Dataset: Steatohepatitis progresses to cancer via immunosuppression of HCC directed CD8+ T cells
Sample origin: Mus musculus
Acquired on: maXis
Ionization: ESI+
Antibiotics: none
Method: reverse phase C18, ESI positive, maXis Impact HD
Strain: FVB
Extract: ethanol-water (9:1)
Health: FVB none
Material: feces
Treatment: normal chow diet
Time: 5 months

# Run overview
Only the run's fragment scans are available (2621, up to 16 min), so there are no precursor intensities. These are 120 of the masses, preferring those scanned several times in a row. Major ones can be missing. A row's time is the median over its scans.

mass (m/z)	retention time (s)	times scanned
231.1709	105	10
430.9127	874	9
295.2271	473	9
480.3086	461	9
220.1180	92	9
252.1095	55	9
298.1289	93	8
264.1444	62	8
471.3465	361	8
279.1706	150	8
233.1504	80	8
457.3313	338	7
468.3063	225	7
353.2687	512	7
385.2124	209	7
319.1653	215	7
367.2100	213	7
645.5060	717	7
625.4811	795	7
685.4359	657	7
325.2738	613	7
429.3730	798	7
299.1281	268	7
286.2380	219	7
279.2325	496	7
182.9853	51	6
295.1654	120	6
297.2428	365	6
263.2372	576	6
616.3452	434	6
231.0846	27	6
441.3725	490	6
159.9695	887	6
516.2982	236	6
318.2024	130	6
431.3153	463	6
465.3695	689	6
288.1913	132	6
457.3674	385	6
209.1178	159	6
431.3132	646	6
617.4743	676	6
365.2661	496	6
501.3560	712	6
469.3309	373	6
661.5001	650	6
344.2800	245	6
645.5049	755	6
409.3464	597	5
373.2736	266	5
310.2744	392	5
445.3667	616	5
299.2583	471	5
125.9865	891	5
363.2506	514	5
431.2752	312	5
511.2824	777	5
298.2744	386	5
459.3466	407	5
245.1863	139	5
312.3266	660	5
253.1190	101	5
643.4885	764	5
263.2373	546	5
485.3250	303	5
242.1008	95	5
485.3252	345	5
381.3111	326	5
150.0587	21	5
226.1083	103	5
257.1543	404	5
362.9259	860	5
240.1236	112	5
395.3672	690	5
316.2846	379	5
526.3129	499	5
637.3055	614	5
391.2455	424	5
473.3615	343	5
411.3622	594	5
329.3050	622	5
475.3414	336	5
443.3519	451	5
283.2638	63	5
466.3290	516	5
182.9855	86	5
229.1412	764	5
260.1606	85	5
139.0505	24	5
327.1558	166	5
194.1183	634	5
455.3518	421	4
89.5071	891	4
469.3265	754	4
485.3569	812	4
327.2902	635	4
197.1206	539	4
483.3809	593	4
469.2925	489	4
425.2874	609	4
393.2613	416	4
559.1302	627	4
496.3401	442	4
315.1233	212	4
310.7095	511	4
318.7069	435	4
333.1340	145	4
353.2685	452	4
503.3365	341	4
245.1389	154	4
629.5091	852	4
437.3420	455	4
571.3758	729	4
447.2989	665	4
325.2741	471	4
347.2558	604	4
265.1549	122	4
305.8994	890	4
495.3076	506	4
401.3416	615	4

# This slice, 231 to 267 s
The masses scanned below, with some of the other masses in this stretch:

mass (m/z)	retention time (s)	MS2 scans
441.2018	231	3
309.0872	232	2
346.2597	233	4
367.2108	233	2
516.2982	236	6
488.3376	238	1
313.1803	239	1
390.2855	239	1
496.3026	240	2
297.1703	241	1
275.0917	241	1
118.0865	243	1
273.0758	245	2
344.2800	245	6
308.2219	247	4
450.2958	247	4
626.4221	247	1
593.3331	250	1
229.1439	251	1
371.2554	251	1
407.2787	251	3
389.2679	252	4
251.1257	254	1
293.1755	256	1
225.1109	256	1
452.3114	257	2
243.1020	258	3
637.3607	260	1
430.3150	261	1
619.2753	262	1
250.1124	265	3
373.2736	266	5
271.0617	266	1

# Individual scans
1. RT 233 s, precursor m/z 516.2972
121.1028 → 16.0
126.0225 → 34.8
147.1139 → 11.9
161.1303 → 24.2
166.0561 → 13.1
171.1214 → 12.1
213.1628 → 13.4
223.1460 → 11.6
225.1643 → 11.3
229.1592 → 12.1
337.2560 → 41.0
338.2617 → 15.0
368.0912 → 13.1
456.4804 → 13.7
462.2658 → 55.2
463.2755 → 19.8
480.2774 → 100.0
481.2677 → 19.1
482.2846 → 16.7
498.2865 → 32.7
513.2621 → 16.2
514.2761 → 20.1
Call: Best ion formula, uncertain: C26H46NO7S+. Estimated probability 0.60. Class: Steroids and steroid derivatives.
Possible structures for C26H45NO7S [M+H]+ (probability): taurohyocholic acid, CC(CCC(=O)NCCS(=O)(=O)O)C1CCC2C3C(O)C(O)C4CC(O)CCC4(C)C3CCC12C, p=8%; CC(CCC(=O)NCCS(=O)(=O)O)C1CCC2C3(O)CCC4CC(O)CCC4(C)C3CC(O)C12C, p=4%; something else, p=88%
Assigned peaks: 126.0225 C2H8NO3S+; 171.1214 C10H19S+; 225.1643 C17H21+; 229.1592 C16H21O+; 337.2560 C21H37OS+; 463.2755 C26H41NO4S+•; 480.2774 C26H42NO5S+ (2 H2O lost)

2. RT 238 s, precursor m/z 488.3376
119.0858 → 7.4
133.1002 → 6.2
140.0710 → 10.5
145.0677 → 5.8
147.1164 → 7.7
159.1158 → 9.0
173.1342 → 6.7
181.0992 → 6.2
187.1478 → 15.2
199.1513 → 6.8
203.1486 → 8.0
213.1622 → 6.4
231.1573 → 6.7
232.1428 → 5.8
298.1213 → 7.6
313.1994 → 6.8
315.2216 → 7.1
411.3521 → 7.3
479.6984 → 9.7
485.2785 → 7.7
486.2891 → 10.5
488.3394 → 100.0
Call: Ion formula C29H46NO5+; adduct and structure open.

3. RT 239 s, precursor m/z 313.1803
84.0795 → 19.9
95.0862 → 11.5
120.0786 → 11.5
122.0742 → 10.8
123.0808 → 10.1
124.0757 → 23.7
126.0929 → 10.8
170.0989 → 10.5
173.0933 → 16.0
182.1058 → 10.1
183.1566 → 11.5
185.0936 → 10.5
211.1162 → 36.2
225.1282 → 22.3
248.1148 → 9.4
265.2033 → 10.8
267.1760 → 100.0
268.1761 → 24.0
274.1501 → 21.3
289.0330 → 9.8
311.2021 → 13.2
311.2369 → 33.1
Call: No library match. No formula scored well. Neutral losses: CH2O2 to 267.1760. Fragments with one fitting formula: 124.0757 C7H10NO+, 123.0808 C8H11O+, 95.0862 C7H11+.

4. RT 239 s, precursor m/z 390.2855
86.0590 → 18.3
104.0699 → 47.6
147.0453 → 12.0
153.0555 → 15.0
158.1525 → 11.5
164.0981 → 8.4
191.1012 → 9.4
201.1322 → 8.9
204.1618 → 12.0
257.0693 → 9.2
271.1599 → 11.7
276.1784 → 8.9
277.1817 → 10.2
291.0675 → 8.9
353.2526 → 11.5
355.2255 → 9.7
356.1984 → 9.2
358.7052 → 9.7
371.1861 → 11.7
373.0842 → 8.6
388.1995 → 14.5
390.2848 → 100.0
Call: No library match. No formula scored well. Fragments with one fitting formula: 153.0555 C8H9O3+.

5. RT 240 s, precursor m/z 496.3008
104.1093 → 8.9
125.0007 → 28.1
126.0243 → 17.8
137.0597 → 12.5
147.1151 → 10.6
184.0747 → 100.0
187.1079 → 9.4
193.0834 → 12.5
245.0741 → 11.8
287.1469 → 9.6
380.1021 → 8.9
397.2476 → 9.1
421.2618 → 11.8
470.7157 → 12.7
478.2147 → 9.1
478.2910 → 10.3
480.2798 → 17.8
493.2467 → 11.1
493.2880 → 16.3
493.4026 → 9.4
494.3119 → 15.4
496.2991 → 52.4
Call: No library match. No formula scored well. Neutral losses: H2O to 478.2910.

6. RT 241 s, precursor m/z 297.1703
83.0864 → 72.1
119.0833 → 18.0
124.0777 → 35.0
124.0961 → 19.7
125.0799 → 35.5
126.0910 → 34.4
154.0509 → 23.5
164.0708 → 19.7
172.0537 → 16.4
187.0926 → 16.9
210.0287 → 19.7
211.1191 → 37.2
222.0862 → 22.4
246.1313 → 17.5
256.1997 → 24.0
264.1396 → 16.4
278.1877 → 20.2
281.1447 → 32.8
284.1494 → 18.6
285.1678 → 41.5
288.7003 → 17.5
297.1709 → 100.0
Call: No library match. No formula scored well. Fragments with one fitting formula: 83.0864 C6H11+.

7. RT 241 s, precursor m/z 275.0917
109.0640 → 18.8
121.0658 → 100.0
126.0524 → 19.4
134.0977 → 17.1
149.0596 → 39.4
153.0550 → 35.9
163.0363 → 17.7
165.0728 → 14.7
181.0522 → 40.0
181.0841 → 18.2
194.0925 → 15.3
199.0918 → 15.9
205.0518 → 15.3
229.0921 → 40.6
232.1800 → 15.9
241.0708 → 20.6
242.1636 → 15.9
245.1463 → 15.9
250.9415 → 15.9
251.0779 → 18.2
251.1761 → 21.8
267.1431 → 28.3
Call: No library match. No formula scored well. Fragments with one fitting formula: 153.0550 C8H9O3+.

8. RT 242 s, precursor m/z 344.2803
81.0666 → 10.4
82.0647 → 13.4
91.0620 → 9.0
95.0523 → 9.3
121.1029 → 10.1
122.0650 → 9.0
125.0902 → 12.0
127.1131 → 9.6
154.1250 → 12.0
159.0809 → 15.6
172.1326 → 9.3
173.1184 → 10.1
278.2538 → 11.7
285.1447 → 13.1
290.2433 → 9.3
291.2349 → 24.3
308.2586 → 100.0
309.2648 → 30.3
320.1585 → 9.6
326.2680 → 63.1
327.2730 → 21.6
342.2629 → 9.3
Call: Ion formula C19H38NO4+; adduct and structure open. Estimated probability 0.97.
Assigned peaks: 82.0647 C5H8N+; 159.0809 C11H11O+; 172.1326 C9H18NO2+; 173.1184 C9H17O3+; 308.2586 C19H34NO2+ (2 H2O lost); 326.2680 C19H36NO3+ (H2O lost)

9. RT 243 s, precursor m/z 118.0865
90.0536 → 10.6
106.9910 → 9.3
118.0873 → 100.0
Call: Best ion formula, uncertain: C5H12NO2+. A better scan would help confirm this.

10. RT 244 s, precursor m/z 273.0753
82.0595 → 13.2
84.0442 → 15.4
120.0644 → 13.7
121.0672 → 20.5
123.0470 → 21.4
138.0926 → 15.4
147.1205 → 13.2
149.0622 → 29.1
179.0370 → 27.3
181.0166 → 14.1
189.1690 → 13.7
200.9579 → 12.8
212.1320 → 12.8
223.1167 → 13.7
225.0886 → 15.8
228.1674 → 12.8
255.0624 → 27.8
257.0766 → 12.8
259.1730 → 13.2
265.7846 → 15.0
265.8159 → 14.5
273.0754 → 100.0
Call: Best ion formula, uncertain: C15H13O5+. Much of the strong signal is not assigned to this ion.

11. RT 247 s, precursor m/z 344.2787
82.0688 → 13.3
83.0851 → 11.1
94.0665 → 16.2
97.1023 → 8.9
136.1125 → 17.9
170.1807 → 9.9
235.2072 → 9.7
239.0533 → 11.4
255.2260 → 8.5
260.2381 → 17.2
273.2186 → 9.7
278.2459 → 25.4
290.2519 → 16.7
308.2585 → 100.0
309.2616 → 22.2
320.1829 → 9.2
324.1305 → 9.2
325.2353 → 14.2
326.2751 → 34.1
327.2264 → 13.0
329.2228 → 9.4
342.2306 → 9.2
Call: Ion formula C19H38NO4+; adduct and structure open.

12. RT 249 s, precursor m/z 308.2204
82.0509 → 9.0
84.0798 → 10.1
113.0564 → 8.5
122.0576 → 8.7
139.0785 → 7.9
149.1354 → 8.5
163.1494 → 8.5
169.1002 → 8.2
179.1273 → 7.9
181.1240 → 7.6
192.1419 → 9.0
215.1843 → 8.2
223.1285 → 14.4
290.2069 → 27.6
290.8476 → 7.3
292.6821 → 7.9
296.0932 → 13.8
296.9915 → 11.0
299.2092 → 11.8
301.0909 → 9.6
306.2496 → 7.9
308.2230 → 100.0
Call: Ion formula C18H30NO3+; adduct and structure open. A better scan would help confirm this.

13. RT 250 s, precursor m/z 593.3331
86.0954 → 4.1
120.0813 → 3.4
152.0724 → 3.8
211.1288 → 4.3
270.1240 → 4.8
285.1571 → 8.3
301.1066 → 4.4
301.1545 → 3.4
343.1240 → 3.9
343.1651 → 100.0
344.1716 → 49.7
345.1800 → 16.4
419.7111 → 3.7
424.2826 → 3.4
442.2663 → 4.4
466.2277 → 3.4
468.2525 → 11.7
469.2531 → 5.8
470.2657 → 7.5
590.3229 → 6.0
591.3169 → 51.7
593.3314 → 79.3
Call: Ion C33H45N4O6+, likely [M+H]+ of C33H44N4O6; structure open. Estimated probability 0.82. Class: Tetrapyrroles and derivatives. A better scan would help confirm this.
Possible structures for C33H44N4O6 [M+H]+ (probability): CCC1=C(C)C(=O)NC1CC1=NC(=Cc2[nH]c(CC3NC(=O)C(CC)C3C)c(C)c2CCC(=O)O)C(CCC(=O)O)=C1C (in silico), p=10%; CCC=C(C)C(Cc1[nH]c(C=C2N=C(CC3NC(=O)C(C)=C3CC)C(C)=C2CCC(=O)O)c(CCC(=O)O)c1C)NC=O, p=3%; something else, p=87%
Assigned peaks: 211.1288 C7H19N2O5+; 270.1240 C15H16N3O2+; 285.1571 C12H21N4O4+; 301.1066 C17H17O5+; 343.1651 C19H23N2O4+; 345.1800 C19H25N2O4+; 468.2525 C31H34NO3+; 470.2657 C26H36N3O5+; 593.3314 C33H45N4O6+ precursor

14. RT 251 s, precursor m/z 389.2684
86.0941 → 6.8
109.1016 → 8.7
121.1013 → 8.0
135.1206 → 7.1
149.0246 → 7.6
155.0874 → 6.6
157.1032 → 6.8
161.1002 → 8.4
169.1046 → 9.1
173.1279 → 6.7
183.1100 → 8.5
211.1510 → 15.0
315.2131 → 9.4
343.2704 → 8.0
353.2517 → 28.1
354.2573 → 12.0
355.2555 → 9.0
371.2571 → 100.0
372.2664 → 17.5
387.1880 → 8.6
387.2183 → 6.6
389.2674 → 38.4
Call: Ion formula C24H37O4+; adduct and structure open. Estimated probability 0.99.
Possible structures for C24H36O4 [M+H]+ (probability): 3,12-Diketocholanic acid, CC(CCC(=O)O)C1CCC2C3CCC4CC(=O)CCC4(C)C3CC(=O)C12C, p=21%; 3beta-Hydroxy-11-oxo-5beta-chol-8-en-24-oic Acid, CC(CCC(=O)O)C1CCC2C3=C(C(=O)CC21C)C1(C)CCC(O)CC1CC3, p=9%; 3beta-Hydroxy-7-oxochol-5-en-24-oic Acid, CC(CCC(=O)O)C1CCC2C3C(=O)C=C4CC(O)CCC4(C)C3CCC12C, p=6%; 3,11-Dioxo-5beta-cholan-24-oic Acid, CC(CCC(=O)O)C1CCC2C3CCC4CC(=O)CCC4(C)C3C(=O)CC12C, p=5%; 3alpha-Hydroxy-15-oxo-5beta-chol-8-en-24-oic Acid, CC(CCC(=O)O)C1CC(=O)C2C3=C(CCC21C)C1(C)CCC(O)CC1CC3, p=4%; something else, p=55%
Assigned peaks: 109.1016 C8H13+; 121.1013 C9H13+; 371.2571 C24H35O3+ (H2O lost); 372.2664 C24H36O3+•; 389.2674 C24H37O4+ precursor

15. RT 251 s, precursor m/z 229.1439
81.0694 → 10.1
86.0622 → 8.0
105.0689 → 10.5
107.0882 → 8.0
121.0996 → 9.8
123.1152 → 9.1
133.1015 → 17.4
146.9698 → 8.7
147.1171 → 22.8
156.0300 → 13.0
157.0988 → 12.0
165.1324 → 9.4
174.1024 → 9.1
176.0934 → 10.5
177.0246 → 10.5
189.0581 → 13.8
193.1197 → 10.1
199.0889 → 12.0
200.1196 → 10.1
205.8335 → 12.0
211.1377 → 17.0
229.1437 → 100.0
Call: Best ion formula, uncertain: C12H21O4+.

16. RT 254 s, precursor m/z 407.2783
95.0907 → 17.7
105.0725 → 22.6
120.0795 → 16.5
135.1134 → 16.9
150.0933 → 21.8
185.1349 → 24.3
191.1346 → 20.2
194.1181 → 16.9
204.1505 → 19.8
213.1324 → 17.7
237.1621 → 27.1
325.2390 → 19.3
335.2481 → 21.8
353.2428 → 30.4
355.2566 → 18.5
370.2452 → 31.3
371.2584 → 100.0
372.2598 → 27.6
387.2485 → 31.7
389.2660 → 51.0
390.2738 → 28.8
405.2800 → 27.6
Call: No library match. No formula scored well. Neutral losses: 2 H2O to 371.2584.

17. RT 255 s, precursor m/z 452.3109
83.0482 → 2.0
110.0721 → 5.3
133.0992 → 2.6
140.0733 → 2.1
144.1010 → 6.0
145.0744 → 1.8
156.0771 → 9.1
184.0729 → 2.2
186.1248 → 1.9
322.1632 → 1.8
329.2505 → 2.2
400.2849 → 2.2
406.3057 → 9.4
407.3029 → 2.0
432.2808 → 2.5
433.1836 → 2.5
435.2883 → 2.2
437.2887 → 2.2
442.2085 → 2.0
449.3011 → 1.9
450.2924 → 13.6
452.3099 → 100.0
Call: Best ion formula, uncertain: C24H42N3O5+. A better scan would help confirm this.

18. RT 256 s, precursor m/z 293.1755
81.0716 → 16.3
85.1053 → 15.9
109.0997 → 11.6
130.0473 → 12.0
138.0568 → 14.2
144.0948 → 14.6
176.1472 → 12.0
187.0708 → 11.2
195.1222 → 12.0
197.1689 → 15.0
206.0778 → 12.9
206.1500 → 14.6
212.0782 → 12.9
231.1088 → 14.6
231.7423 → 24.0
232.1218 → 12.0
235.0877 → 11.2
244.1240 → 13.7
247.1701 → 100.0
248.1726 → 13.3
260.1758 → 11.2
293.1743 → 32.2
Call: Best ion formula, uncertain: C17H25O4+.

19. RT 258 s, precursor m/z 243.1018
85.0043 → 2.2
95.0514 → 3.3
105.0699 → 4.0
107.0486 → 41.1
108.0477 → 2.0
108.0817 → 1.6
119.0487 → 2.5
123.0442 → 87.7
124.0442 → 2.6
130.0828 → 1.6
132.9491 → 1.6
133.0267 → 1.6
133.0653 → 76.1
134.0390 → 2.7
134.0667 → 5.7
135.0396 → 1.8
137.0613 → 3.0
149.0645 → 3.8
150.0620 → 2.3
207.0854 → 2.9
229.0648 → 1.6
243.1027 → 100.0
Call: C15H14O3, seen as [M+H]+. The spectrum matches Equol, C1c2ccc(O)cc2OCC1c1ccc(O)cc1 (MSI level 2). (Isoflavonoids).
Assigned peaks: 105.0699 C8H9+; 107.0486 C7H7O+ hydroxybenzyl; 123.0442 C7H7O2+; 133.0653 C9H9O+; 243.1027 C15H15O3+ precursor

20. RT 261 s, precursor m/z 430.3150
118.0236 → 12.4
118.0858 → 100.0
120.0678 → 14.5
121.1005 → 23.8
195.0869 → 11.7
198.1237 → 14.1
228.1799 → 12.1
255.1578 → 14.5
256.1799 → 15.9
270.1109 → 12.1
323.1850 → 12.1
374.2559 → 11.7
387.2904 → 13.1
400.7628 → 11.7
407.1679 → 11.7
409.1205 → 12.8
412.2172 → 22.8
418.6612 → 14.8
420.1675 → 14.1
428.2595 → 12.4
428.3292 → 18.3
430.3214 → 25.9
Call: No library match. No formula scored well. Fragments with one fitting formula: 121.1005 C9H13+, 118.0858 C5H12NO2+.

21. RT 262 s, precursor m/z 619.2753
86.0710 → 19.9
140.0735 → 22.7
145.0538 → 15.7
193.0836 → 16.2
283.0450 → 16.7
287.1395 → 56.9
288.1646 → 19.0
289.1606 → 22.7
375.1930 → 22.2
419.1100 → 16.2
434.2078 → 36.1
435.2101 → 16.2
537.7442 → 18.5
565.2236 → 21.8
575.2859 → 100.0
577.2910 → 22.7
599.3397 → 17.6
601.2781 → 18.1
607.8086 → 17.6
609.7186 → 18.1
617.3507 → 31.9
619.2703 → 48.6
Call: Ion C33H39N4O8+, likely [M+H]+ of C33H38N4O8; structure open. Estimated probability 0.91. Class: Tetrapyrroles and derivatives. A better scan would help confirm this.
Possible structures for C33H38N4O8 [M+H]+ (probability): C=CC1=C(C)C(Cc2[nH]c(C3c4[nH]c(CC5NC(=O)C(C)=C5CCO)c(C)c4C(=O)C3C(=O)O)c(CCC(=O)O)c2C)NC1=O (in silico), p=14%; something else, p=86%
Assigned peaks: 86.0710 C3H8N3+; 283.0450 C12H11O8+; 287.1395 C16H19N2O3+; 375.1930 C20H27N2O5+; 419.1100 C22H17N3O6+•; 434.2078 C25H28N3O4+; 565.2236 C33H31N3O6+•; 575.2859 C32H39N4O6+ (CO2 lost); 619.2703 C33H39N4O8+ precursor

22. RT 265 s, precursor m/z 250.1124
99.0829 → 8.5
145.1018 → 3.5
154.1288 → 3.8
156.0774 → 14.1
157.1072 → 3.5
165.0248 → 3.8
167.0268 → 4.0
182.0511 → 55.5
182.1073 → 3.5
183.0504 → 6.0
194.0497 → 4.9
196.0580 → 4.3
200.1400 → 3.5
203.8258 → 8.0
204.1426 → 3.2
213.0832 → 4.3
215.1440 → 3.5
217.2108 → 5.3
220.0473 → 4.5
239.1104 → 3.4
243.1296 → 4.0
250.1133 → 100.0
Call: Best ion formula, uncertain: C11H16N5S+. A better scan would help confirm this.

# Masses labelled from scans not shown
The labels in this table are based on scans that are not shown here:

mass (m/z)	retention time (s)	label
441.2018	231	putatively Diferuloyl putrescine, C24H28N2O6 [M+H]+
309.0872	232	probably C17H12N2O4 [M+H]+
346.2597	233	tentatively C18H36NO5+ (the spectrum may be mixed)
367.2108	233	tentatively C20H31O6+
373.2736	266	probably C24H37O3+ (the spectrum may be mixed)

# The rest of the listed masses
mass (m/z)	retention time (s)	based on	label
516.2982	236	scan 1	tentatively C26H46NO7S+
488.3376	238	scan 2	probably C29H46NO5+
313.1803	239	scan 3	unknown
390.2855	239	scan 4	unknown
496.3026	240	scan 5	unknown
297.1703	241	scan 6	unknown
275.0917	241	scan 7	unknown
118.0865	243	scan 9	tentatively C5H12NO2+
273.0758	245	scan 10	tentatively C15H13O5+ (the spectrum may be mixed)
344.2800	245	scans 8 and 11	C19H38NO4+
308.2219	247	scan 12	probably C18H30NO3+
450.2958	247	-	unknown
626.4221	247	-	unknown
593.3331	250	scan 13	probably C33H44N4O6 [M+H]+
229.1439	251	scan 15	tentatively C12H21O4+
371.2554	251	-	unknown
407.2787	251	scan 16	unknown
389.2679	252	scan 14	C24H37O4+
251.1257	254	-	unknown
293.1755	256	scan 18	tentatively C17H25O4+
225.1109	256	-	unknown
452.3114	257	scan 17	tentatively C24H42N3O5+
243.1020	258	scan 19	putatively Equol, C15H14O3 [M+H]+
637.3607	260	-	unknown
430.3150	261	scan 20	unknown
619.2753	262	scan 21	probably C33H38N4O8 [M+H]+
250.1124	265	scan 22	tentatively C11H16N5S+
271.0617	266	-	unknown